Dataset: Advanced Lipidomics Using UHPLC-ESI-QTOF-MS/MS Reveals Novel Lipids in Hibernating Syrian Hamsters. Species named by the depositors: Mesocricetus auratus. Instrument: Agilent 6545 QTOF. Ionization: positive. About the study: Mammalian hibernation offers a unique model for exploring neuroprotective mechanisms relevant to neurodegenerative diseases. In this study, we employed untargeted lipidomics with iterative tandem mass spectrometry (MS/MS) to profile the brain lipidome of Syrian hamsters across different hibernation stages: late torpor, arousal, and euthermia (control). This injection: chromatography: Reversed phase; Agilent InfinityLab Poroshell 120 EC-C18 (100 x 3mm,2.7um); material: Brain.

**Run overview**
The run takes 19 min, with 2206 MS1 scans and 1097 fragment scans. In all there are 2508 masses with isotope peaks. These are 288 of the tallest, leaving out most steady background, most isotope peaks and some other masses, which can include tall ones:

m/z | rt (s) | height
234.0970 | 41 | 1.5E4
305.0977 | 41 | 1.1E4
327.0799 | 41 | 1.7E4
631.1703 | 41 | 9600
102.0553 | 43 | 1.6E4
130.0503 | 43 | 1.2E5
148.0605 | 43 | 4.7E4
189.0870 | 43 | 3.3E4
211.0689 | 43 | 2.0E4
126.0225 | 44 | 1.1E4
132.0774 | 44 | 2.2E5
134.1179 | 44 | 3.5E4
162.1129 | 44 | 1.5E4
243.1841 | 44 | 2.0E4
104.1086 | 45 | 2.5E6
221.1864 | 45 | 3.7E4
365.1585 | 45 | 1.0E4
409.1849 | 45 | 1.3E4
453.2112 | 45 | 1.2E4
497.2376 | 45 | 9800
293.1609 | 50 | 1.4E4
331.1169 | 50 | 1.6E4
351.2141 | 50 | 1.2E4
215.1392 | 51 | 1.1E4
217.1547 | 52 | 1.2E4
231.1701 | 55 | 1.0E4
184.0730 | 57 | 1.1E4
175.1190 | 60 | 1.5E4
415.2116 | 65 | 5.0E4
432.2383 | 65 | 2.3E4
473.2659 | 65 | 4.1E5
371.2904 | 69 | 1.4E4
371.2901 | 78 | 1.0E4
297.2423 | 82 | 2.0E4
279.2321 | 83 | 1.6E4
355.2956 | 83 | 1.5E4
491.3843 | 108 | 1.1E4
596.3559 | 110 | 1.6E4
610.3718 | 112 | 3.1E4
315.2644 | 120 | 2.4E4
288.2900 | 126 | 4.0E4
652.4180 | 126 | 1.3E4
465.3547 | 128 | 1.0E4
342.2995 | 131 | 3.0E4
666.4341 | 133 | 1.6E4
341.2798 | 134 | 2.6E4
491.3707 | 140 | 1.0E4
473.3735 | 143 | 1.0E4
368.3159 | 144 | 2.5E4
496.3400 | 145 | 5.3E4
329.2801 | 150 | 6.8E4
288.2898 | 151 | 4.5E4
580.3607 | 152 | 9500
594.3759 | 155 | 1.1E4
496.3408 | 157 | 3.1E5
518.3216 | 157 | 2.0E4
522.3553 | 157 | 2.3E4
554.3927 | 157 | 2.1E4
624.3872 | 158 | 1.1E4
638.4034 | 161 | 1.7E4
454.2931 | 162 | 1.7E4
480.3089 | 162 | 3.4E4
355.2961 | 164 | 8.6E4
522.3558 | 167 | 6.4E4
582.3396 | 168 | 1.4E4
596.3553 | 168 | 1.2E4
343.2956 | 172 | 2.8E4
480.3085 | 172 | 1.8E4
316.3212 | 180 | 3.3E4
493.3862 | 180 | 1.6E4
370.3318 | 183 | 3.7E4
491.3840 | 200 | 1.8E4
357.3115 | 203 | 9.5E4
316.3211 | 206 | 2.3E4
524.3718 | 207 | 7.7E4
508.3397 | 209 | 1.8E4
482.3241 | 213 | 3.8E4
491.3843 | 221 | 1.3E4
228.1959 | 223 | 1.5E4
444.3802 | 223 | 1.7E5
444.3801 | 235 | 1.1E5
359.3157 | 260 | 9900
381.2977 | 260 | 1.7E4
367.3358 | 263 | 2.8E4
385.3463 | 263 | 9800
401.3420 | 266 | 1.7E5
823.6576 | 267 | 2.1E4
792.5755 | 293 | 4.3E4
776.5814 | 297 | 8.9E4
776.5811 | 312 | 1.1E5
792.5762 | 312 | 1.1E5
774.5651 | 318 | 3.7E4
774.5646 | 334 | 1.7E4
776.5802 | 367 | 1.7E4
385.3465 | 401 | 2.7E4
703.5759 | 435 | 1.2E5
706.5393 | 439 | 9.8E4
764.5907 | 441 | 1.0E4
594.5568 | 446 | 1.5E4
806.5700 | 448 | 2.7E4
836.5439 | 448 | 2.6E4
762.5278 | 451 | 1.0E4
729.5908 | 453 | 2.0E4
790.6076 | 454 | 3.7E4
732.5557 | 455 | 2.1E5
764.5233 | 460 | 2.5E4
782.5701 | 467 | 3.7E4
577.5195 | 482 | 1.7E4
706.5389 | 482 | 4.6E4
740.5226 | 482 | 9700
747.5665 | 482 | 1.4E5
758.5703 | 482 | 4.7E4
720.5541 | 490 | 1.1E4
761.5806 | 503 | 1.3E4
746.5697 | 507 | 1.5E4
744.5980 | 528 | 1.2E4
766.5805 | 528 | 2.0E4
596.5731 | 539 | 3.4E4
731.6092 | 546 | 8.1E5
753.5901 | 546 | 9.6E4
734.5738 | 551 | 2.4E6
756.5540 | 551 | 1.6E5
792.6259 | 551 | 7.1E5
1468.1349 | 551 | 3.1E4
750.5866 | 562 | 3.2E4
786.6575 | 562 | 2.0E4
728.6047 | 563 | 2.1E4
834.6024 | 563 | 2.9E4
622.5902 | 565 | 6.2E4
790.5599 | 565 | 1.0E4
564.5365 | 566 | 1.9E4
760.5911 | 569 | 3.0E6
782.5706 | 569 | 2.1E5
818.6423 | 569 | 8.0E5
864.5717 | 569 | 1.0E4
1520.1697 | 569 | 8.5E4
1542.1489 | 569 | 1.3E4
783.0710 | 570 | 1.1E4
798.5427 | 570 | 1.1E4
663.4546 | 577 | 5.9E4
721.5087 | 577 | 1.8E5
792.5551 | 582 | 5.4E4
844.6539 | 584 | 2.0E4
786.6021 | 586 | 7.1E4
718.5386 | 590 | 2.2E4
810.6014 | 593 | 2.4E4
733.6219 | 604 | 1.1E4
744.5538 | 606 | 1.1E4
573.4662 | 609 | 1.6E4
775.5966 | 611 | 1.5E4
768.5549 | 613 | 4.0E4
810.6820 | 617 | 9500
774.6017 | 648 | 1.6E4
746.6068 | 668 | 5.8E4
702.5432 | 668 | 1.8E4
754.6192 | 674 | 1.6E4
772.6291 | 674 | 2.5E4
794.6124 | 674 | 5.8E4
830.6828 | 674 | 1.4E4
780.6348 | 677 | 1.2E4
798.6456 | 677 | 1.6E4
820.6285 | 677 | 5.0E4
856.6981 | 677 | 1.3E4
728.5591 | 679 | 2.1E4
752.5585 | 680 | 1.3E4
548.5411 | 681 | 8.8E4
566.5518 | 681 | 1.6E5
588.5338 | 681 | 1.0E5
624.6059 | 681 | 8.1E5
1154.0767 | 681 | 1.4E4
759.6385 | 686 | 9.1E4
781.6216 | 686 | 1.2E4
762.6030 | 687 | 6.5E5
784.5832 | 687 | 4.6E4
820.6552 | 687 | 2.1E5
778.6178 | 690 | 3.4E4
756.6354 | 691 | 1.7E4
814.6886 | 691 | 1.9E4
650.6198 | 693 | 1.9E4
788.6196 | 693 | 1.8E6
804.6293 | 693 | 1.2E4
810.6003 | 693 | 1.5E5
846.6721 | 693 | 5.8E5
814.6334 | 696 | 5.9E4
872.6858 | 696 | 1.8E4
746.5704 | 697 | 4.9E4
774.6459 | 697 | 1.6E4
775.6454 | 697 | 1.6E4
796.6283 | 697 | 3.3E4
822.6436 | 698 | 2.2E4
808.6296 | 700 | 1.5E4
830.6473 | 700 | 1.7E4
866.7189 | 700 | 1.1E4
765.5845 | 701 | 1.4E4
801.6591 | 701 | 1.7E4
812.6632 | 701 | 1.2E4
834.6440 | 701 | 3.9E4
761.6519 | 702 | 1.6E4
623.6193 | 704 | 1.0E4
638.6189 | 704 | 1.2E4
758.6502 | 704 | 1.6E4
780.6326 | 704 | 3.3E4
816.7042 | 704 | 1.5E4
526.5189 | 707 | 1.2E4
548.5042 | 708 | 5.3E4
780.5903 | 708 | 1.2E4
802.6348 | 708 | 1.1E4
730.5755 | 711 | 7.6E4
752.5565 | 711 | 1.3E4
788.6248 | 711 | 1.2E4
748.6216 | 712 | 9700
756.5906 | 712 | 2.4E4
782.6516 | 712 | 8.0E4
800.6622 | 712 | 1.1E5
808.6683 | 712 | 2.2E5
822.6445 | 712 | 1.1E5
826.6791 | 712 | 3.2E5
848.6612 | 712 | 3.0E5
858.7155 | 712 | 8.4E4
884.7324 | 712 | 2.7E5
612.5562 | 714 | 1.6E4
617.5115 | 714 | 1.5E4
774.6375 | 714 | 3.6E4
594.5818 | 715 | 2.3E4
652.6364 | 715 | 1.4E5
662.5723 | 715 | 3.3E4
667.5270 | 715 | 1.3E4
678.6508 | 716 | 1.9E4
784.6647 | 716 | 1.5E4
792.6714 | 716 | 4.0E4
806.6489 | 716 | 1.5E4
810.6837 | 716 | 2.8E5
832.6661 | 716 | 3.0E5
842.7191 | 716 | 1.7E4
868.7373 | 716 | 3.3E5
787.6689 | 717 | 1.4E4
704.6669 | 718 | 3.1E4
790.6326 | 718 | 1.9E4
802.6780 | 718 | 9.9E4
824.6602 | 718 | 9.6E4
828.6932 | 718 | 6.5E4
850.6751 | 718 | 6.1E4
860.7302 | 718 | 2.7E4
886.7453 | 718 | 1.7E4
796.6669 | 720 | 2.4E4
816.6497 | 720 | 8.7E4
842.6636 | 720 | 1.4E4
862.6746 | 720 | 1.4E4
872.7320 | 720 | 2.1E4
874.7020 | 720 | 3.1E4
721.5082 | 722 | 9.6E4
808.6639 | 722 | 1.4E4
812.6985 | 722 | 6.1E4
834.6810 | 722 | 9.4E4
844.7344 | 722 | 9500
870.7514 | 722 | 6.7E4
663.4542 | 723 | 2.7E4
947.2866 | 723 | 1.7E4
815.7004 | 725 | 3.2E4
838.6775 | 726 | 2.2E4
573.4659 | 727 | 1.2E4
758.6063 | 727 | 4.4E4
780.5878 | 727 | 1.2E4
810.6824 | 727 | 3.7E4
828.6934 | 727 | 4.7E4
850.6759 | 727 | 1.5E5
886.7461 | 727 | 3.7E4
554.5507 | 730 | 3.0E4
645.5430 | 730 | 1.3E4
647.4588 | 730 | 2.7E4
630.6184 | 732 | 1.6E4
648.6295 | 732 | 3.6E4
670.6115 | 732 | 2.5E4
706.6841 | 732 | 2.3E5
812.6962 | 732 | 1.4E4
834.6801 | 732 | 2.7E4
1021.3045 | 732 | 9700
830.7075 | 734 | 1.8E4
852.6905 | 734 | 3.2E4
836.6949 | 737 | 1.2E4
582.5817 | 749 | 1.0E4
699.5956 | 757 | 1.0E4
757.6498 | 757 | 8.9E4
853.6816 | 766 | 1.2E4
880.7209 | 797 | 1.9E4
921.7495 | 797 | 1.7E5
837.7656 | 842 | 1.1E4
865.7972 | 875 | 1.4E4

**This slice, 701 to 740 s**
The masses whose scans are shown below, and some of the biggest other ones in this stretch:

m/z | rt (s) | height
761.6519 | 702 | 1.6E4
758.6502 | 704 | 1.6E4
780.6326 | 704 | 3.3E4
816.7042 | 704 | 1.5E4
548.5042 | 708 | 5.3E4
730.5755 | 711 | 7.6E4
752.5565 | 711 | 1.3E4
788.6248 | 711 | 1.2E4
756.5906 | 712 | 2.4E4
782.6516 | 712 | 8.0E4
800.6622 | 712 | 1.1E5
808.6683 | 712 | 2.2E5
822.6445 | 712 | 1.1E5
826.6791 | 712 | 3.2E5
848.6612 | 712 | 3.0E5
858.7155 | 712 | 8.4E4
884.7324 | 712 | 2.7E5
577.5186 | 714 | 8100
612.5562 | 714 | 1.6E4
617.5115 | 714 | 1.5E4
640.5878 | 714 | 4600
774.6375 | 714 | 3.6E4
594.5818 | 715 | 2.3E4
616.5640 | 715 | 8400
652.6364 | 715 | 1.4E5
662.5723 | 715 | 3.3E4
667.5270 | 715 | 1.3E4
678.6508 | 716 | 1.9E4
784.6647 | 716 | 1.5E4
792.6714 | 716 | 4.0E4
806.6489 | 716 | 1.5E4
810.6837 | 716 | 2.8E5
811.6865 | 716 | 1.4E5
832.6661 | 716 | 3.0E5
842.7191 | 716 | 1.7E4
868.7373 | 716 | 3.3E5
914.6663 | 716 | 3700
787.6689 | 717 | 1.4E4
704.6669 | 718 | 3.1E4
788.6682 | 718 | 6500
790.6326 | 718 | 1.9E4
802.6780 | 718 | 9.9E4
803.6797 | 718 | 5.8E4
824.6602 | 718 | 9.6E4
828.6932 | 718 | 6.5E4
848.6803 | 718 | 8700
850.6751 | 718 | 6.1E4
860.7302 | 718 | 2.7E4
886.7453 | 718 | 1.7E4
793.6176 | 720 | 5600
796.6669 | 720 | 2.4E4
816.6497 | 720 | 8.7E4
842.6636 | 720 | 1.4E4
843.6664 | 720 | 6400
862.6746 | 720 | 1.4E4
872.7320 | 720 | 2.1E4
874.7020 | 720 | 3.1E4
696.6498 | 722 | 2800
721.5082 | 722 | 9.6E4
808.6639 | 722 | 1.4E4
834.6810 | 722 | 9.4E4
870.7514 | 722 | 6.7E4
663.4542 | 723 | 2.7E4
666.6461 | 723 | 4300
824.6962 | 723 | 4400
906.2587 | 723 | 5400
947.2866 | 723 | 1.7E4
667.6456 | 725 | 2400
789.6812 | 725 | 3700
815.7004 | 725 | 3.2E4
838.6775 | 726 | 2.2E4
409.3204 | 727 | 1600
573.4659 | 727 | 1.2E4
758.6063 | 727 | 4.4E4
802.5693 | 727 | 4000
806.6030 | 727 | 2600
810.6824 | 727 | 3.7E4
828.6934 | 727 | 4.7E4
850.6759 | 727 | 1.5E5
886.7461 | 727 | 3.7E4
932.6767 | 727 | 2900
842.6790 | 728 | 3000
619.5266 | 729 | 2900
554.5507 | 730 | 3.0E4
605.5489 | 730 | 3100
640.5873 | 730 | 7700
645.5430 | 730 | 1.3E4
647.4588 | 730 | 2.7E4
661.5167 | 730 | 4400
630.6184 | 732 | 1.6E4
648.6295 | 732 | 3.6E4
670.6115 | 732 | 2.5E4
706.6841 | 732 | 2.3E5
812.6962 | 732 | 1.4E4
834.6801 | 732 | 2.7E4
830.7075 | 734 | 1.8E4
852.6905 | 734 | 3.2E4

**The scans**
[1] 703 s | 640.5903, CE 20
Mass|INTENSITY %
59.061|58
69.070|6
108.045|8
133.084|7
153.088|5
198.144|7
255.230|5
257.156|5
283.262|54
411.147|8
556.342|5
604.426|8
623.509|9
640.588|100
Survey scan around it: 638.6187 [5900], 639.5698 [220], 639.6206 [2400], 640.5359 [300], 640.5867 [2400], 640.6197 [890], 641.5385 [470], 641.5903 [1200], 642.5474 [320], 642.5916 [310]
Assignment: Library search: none. Formula: undetermined. By mass alone: 69.070 C5H9+, 59.061 C2H7N2+.

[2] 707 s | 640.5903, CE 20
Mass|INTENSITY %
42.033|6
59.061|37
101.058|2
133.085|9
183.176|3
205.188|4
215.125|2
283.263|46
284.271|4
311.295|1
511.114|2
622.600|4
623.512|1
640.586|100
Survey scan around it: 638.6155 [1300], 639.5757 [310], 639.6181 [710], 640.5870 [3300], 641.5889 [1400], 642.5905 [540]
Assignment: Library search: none. Formula: undetermined. By mass alone: 59.061 C2H7N2+, 42.033 C2H4N+.

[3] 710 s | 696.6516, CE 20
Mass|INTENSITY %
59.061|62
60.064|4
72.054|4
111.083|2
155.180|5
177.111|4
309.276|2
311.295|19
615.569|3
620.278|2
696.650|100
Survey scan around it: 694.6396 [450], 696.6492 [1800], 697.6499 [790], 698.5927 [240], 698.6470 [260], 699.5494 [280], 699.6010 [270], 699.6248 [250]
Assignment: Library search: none. Formula: undetermined. By mass alone: 155.180 C11H23+, 59.061 C2H7N2+.

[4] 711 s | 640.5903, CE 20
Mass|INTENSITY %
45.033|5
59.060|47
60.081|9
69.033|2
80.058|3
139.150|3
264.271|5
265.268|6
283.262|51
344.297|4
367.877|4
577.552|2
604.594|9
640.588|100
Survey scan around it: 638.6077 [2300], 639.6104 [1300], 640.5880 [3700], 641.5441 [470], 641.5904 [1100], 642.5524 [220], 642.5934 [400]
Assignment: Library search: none. Formula: undetermined. By mass alone: 60.081 C3H10N+, 59.060 C2H7N2+, 45.033 C2H5O+.

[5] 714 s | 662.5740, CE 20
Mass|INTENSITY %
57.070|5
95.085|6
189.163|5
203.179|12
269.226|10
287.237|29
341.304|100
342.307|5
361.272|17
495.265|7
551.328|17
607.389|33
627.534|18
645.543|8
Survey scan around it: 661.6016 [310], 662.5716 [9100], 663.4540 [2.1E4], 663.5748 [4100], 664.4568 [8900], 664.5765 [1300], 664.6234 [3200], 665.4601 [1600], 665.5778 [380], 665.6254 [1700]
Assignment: [M+NH4]+ of DG 18:0_20:4, C41H72O5 (rule-based lipid annotation).
Peak formulas, by exact mass:
57.070 C4H9+
95.085 C7H11+
189.163 C14H21+
203.179 C15H23+
269.226 C20H29+
287.237 C20H31O+
341.304 C21H41O3+
361.272 C23H37O3+
627.534 C41H71O4+
645.543 C41H73O5+

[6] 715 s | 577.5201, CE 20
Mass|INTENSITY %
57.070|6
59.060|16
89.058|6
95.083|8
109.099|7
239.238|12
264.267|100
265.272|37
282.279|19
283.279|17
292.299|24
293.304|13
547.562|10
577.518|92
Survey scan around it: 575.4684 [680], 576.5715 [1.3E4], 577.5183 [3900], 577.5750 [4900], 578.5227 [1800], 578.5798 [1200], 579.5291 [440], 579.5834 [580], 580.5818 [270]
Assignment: Tentative composition C37H69O4+. The call may need more than this one scan. Much of the strong signal is not assigned to this ion. The spectrum may be mixed.

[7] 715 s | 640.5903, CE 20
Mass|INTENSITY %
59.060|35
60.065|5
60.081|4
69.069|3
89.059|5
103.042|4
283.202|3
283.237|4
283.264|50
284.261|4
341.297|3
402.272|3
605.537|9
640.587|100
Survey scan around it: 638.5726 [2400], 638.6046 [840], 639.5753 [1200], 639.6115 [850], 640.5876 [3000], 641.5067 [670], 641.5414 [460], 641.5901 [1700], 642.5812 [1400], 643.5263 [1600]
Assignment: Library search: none. Formula: undetermined. By mass alone: 89.059 C4H9O2+, 69.069 C5H9+, 60.081 C3H10N+, 59.060 C2H7N2+.

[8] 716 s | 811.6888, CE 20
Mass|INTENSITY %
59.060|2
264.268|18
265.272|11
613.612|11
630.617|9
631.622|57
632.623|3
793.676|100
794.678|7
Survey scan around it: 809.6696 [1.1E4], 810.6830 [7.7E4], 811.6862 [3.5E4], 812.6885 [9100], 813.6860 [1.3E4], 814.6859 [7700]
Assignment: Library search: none. Formula: undetermined. Mass differences fit H2O to 793.676, C6H12O6 to 631.622.

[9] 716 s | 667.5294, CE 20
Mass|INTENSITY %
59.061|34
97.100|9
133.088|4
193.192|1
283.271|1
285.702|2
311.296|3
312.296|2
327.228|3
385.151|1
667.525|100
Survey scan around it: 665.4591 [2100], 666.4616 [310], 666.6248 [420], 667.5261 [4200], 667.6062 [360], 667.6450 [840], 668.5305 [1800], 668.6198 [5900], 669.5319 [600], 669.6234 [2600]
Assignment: Elutes with scan 5, and together they fit one molecule, C41H72O5, as [M+NH4]+ there and [M+Na]+ here. So this ion is probably C41H72NaO5+.

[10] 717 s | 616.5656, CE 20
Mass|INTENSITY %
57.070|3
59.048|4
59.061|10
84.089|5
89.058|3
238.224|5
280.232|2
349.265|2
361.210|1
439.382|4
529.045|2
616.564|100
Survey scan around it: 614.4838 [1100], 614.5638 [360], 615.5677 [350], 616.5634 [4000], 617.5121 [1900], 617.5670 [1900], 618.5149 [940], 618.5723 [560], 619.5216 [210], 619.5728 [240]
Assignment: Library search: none. Formula: undetermined. By mass alone: 89.058 C4H9O2+, 59.061 C2H7N2+, 59.048 C3H7O+, 57.070 C4H9+. Commonly read as 89.058 (polyethylene glycol unit), though other structures fit.

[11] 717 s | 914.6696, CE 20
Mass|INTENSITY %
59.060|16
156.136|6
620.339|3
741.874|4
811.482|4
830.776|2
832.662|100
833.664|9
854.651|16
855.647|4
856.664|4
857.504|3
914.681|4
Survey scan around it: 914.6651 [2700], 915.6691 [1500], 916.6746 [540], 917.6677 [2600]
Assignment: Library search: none. Formula: undetermined. Mass differences fit C2H4O2 to 854.651. By mass alone: 59.060 C2H7N2+.

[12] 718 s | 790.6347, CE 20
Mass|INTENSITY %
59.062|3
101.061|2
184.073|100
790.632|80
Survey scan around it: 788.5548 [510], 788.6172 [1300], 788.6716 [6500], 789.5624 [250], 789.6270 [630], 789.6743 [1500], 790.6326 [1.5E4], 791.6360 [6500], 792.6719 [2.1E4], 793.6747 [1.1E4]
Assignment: PC 36:0, C44H88NO8P, [M+H]+; phosphatidylcholine by its class-specific fragments.
Peak formulas, by exact mass:
184.073 C5H15NO4P+
790.632 C44H89NO8P+ precursor

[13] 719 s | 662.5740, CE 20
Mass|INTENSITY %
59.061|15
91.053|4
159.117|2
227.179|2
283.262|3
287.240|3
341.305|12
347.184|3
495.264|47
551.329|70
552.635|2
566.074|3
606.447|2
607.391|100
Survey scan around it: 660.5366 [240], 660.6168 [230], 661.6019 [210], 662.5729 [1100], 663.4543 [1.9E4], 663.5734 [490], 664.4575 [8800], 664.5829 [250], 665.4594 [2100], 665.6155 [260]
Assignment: Ion formula C41H76NO5+; adduct and structure open. Much of the strong signal is not assigned to this ion.

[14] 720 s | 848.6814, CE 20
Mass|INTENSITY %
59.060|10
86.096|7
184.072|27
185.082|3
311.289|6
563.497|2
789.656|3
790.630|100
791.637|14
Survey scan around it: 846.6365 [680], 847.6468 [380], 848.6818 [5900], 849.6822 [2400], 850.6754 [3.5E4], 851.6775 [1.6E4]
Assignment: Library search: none. Formula: undetermined. By mass alone: 86.096 C5H12N+, 59.060 C2H7N2+.

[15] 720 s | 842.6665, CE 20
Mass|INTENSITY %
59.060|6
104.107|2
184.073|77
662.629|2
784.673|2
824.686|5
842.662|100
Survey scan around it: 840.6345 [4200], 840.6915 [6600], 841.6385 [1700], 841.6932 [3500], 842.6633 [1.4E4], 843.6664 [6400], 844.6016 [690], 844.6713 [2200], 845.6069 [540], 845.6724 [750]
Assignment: Lipid: PC 40:2 (C48H92NO8P, [M+H]+).
Peak formulas, by exact mass:
184.073 C5H15NO4P+
842.662 C48H93NO8P+ precursor

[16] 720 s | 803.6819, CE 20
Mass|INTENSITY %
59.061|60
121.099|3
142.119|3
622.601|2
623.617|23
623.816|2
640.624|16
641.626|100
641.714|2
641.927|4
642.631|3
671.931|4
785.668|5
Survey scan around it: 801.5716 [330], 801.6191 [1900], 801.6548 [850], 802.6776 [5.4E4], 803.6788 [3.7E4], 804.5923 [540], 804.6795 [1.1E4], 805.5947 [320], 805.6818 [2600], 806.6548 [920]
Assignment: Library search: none. Formula: undetermined. Mass differences fit C6H10O5 to 641.626, C6H12O6 to 623.617. By mass alone: 59.061 C2H7N2+.

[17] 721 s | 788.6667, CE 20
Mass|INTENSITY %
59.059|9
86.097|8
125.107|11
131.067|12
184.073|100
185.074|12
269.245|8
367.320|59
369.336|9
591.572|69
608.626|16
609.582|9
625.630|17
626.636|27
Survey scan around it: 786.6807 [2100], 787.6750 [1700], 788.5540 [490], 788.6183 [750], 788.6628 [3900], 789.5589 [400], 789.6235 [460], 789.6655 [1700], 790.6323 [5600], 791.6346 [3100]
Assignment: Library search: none. Formula: undetermined. By mass alone: 86.097 C5H12N+, 59.059 C2H7N2+.

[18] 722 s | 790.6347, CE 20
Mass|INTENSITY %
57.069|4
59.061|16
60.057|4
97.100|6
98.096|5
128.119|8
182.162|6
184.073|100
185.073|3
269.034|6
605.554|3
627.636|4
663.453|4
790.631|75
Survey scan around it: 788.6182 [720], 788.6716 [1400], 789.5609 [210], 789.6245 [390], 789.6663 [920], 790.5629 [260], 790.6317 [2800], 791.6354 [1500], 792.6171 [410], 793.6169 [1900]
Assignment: Lipid: PC 36:0 (C44H88NO8P, [M+H]+).
Peak formulas, by exact mass:
57.069 C4H9+
97.100 C7H13+
98.096 C6H12N+
184.073 C5H15NO4P+
790.631 C44H89NO8P+ precursor

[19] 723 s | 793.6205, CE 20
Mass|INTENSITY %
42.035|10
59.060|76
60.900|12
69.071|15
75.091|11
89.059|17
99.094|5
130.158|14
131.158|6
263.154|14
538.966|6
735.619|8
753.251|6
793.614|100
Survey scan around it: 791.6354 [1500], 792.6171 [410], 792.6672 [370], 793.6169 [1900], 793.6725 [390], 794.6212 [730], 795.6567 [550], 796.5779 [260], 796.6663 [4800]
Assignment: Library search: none. Formula: undetermined. By mass alone: 130.158 C8H20N+, 89.059 C4H9O2+, 75.091 C3H11N2+, 69.071 C5H9+, 59.060 C2H7N2+, 42.035 C2H4N+. Commonly read as 89.059 (polyethylene glycol unit), though other structures fit.

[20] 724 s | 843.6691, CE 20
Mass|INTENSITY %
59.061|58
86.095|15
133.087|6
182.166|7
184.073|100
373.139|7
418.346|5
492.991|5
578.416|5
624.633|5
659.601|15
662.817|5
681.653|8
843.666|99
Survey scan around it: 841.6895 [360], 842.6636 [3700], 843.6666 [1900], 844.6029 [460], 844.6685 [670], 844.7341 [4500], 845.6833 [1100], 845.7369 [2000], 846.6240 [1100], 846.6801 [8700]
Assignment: A weak lead: PC 40:2, C48H92NO8P, [M+H]+. The selected precursor is its M+1 isotope peak.

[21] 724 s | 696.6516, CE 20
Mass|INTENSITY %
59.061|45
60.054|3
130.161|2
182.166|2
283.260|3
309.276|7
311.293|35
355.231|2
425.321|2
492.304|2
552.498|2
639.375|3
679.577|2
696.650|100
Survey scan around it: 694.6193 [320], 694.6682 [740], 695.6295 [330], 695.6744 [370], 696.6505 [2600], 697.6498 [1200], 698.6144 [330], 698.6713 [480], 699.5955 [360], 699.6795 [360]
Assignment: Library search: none. Formula: undetermined. By mass alone: 130.161 C8H20N+, 59.061 C2H7N2+.

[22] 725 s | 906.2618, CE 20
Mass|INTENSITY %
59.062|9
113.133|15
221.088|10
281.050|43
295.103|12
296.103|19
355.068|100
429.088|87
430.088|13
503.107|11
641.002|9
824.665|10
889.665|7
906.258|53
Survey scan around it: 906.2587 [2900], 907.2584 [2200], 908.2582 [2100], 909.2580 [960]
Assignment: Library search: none. Formula: undetermined. By mass alone: 113.133 C8H17+, 59.062 C2H7N2+.

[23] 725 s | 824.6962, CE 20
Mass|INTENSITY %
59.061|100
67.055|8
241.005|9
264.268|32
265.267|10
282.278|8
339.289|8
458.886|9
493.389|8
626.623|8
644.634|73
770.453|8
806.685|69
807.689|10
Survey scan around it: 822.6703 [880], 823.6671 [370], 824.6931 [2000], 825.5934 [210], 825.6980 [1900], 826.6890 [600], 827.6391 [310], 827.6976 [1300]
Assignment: The fragments point to hexosylceramide: HexCer 18:1;O2/25:1, C49H93NO8, [M+H]+. Double-bond positions are not determined.
Peak formulas, by exact mass:
67.055 C5H7+
264.268 C18H34N+
282.278 C18H36NO+
339.289 C21H39O3+
493.389 C30H53O5+
626.623 C43H80NO+
644.634 C43H82NO2+
806.685 C49H92NO7+

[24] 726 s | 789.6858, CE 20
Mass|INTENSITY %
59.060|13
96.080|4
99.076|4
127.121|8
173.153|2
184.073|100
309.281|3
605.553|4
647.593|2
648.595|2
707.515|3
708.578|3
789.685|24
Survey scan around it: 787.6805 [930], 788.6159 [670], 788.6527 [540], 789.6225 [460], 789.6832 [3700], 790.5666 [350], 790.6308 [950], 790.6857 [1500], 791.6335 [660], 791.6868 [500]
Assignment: sphingomyelin; SM 40:0;O2; C45H93N2O6P; [M+H]+.
Peak formulas, by exact mass:
59.060 C2H7N2+
96.080 C6H10N+
184.073 C5H15NO4P+
789.685 C45H94N2O6P+ precursor

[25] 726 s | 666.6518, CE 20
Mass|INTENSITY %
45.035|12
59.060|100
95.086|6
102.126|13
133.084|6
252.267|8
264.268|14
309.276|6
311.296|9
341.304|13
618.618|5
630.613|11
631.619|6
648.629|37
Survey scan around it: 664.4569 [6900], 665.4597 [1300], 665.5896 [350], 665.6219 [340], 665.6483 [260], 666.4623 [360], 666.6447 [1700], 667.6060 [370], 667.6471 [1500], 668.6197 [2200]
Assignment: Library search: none. Formula: undetermined. By mass alone: 102.126 C6H16N+, 95.086 C7H11+, 59.060 C2H7N2+, 45.035 C2H5O+.

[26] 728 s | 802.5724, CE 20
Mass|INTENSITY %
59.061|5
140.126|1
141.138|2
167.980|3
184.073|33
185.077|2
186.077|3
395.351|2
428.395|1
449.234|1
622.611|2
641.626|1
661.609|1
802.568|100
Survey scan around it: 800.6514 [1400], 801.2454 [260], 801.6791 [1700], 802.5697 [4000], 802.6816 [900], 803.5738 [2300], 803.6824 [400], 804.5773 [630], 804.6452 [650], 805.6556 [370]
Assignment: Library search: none. Formula: undetermined. By mass alone: 141.138 C8H17N2+, 59.061 C2H7N2+.

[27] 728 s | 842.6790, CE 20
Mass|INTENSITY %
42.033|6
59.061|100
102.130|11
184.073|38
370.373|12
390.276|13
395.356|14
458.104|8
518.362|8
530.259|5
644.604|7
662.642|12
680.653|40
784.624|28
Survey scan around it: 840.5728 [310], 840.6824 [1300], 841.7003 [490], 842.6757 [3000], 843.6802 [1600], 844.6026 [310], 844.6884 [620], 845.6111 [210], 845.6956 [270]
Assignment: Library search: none. Formula: undetermined. By mass alone: 59.061 C2H7N2+, 42.033 C2H4N+.

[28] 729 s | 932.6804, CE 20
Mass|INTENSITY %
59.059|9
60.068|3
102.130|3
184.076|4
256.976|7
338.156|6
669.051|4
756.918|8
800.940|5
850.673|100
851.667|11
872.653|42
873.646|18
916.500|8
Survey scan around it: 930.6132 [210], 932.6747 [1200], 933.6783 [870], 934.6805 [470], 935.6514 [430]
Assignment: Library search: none. Formula: undetermined. Mass differences fit C2H4O2 to 872.653. By mass alone: 59.059 C2H7N2+.

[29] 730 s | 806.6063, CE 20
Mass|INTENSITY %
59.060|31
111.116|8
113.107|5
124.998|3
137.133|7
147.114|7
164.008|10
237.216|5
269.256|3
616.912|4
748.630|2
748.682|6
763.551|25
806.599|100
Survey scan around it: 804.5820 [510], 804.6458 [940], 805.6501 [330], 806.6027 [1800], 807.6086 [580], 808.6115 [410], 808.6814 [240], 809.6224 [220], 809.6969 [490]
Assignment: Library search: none. Formula: undetermined. By mass alone: 113.107 C6H13N2+, 111.116 C8H15+, 59.060 C2H7N2+.

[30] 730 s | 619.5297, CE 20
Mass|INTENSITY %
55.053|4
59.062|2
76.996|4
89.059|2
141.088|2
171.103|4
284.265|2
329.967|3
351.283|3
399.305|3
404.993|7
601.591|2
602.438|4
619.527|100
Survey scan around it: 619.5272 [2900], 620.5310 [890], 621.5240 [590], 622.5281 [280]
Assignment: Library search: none. Formula: undetermined. By mass alone: 89.059 C4H9O2+, 59.062 C2H7N2+, 55.053 C4H7+. Commonly read as 89.059 (polyethylene glycol unit), though other structures fit.

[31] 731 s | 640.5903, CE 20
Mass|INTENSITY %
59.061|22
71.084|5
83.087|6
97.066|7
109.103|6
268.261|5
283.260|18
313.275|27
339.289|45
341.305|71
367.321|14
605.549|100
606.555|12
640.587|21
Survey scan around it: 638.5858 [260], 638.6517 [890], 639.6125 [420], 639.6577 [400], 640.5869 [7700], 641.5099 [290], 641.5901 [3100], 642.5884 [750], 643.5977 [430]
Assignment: DG 36:1, C39H74O5, [M+NH4]+; diacylglycerol by its class-specific fragments. Only the total of carbons and double bonds is known.
Peak formulas, by exact mass:
71.084 C5H11+
83.087 C6H11+
97.066 C6H9O+
109.103 C8H13+
268.261 C17H34NO+
283.260 C18H35O2+
313.275 C19H37O3+
339.289 C21H39O3+
341.305 C21H41O3+
367.321 C23H43O3+
605.549 C39H73O4+
640.587 C39H78NO5+ precursor

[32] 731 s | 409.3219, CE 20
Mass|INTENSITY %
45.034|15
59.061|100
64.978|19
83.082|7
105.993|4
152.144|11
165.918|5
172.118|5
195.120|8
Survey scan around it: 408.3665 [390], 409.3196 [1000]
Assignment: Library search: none. Formula: undetermined. By mass alone: 152.144 C10H18N+, 59.061 C2H7N2+, 45.034 C2H5O+.

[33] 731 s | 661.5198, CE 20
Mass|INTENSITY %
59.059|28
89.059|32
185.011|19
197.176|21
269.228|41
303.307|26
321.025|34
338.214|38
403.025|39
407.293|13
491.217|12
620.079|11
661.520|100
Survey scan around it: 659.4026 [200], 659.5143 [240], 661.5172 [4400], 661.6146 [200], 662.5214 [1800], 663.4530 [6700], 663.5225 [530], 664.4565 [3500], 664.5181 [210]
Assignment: Appears at about the same time as scan 31, and the two masses fit one molecule, C39H74O5, as [M+NH4]+ there and [M+K]+ here. So this ion is probably C39H74KO5+.

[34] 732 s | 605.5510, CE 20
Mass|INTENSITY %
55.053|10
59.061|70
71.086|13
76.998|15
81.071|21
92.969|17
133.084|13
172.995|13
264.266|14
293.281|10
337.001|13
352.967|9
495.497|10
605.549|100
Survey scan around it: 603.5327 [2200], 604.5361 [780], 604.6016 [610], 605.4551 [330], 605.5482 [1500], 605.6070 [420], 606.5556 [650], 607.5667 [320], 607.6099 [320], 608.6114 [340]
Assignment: Elutes with scan 31, whose fragments include this mass, so it may be a piece broken off in the ion source. Without that clue: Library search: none. Formula: undetermined. By mass alone: 81.071 C6H9+, 71.086 C5H11+, 59.061 C2H7N2+, 55.053 C4H7+.

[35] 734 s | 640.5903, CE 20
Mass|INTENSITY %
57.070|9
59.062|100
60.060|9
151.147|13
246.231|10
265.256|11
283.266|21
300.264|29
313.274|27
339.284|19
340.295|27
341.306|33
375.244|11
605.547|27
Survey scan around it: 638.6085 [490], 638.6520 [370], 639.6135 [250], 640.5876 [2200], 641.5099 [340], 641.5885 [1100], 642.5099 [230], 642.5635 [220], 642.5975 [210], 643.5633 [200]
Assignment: Lipid: DG 36:1 (C39H74O5, [M+NH4]+).
Peak formulas, by exact mass:
57.070 C4H9+
151.147 C11H19+
283.266 C18H35O2+
313.274 C19H37O3+
341.306 C21H41O3+
605.547 C39H73O4+

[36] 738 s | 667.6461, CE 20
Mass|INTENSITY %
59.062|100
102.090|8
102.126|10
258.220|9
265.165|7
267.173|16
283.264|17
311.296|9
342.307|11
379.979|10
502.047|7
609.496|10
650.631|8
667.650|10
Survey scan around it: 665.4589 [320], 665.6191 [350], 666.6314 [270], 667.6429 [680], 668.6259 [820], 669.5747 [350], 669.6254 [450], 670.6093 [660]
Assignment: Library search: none. Formula: undetermined. By mass alone: 102.126 C6H16N+, 59.062 C2H7N2+.

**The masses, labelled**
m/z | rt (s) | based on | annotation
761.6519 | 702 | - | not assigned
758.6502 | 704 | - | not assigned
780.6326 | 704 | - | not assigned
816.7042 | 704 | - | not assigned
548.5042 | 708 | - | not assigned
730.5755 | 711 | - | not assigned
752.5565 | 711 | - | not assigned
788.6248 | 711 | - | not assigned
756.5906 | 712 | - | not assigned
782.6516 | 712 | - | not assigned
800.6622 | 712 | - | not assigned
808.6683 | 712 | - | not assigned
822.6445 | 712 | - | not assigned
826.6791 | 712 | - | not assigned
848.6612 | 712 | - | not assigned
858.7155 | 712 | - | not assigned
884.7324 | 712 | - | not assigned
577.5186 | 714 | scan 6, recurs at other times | tentatively C37H69O4+ (the spectrum may be mixed) (perhaps background, or a peak's tail)
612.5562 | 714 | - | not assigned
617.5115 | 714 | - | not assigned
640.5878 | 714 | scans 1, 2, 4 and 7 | not assigned
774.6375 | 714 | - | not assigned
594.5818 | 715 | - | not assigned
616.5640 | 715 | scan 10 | not assigned
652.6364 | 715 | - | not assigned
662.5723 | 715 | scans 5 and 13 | DG 18:0_20:4, C41H72O5 [M+NH4]+
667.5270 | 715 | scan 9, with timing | probably [M+Na]+ of the molecule that gives 662.5723 (DG 18:0_20:4)
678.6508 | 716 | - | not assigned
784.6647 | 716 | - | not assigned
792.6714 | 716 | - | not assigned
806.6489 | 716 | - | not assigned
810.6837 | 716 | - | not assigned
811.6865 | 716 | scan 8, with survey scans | probably an isotope peak of 810.6837
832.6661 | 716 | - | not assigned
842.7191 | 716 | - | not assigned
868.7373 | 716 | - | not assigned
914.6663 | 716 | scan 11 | not assigned
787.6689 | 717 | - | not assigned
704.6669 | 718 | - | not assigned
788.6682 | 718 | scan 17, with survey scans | probably an isotope peak of 787.6689
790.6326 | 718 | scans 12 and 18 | PC 36:0, C44H88NO8P [M+H]+
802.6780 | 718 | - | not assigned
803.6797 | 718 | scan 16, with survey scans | probably an isotope peak of 802.6780
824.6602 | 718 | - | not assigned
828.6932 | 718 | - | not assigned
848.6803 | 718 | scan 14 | not assigned
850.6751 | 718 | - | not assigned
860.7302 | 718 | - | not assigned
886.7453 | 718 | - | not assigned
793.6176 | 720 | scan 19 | not assigned
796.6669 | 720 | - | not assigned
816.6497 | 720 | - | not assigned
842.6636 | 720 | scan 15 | PC 40:2, C48H92NO8P [M+H]+
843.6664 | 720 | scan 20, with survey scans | probably an isotope peak of 842.6636
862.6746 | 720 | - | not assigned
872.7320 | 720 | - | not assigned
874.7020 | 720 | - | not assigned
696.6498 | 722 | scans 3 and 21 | not assigned
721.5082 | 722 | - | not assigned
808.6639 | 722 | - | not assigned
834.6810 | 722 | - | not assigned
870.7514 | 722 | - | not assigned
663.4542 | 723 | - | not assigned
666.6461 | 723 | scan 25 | not assigned
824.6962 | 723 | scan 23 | HexCer 18:1;O2/25:1, C49H93NO8 [M+H]+
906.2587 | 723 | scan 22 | not assigned
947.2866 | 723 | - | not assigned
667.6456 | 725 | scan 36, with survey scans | probably an isotope peak of 666.6461
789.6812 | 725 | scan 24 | SM 40:0;O2, C45H93N2O6P [M+H]+
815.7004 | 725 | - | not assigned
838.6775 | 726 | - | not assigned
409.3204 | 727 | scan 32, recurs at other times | not assigned (perhaps background, or a peak's tail)
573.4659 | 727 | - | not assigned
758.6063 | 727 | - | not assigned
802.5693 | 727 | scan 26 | not assigned
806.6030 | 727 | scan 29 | not assigned
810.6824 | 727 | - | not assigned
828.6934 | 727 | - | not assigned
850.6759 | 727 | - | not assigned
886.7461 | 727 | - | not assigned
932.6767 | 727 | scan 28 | not assigned
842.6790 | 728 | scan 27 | not assigned
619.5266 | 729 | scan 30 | not assigned
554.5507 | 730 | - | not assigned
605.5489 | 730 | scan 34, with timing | probably an in-source fragment of the molecule that gives 640.5873 (DG 36:1)
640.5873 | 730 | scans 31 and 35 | DG 36:1, C39H74O5 [M+NH4]+
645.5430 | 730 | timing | probably [M+Na]+ of the molecule that gives 640.5873 (DG 36:1)
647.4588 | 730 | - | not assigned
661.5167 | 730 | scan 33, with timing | probably [M+K]+ of the molecule that gives 640.5873 (DG 36:1)
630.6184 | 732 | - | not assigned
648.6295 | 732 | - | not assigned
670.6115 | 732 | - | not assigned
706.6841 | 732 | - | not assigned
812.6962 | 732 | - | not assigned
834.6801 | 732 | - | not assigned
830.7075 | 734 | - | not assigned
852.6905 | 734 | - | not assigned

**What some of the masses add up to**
- At 715 s, 2 masses probably come from one molecule, DG 18:0_20:4 (C41H72O5): 662.5723 [M+NH4]+ and 667.5270 [M+Na]+.
- At 730 s, 4 masses probably come from one molecule, DG 36:1 (C39H74O5): 640.5873 [M+NH4]+, 645.5430 [M+Na]+, 661.5167 [M+K]+ and 605.5489 fragment.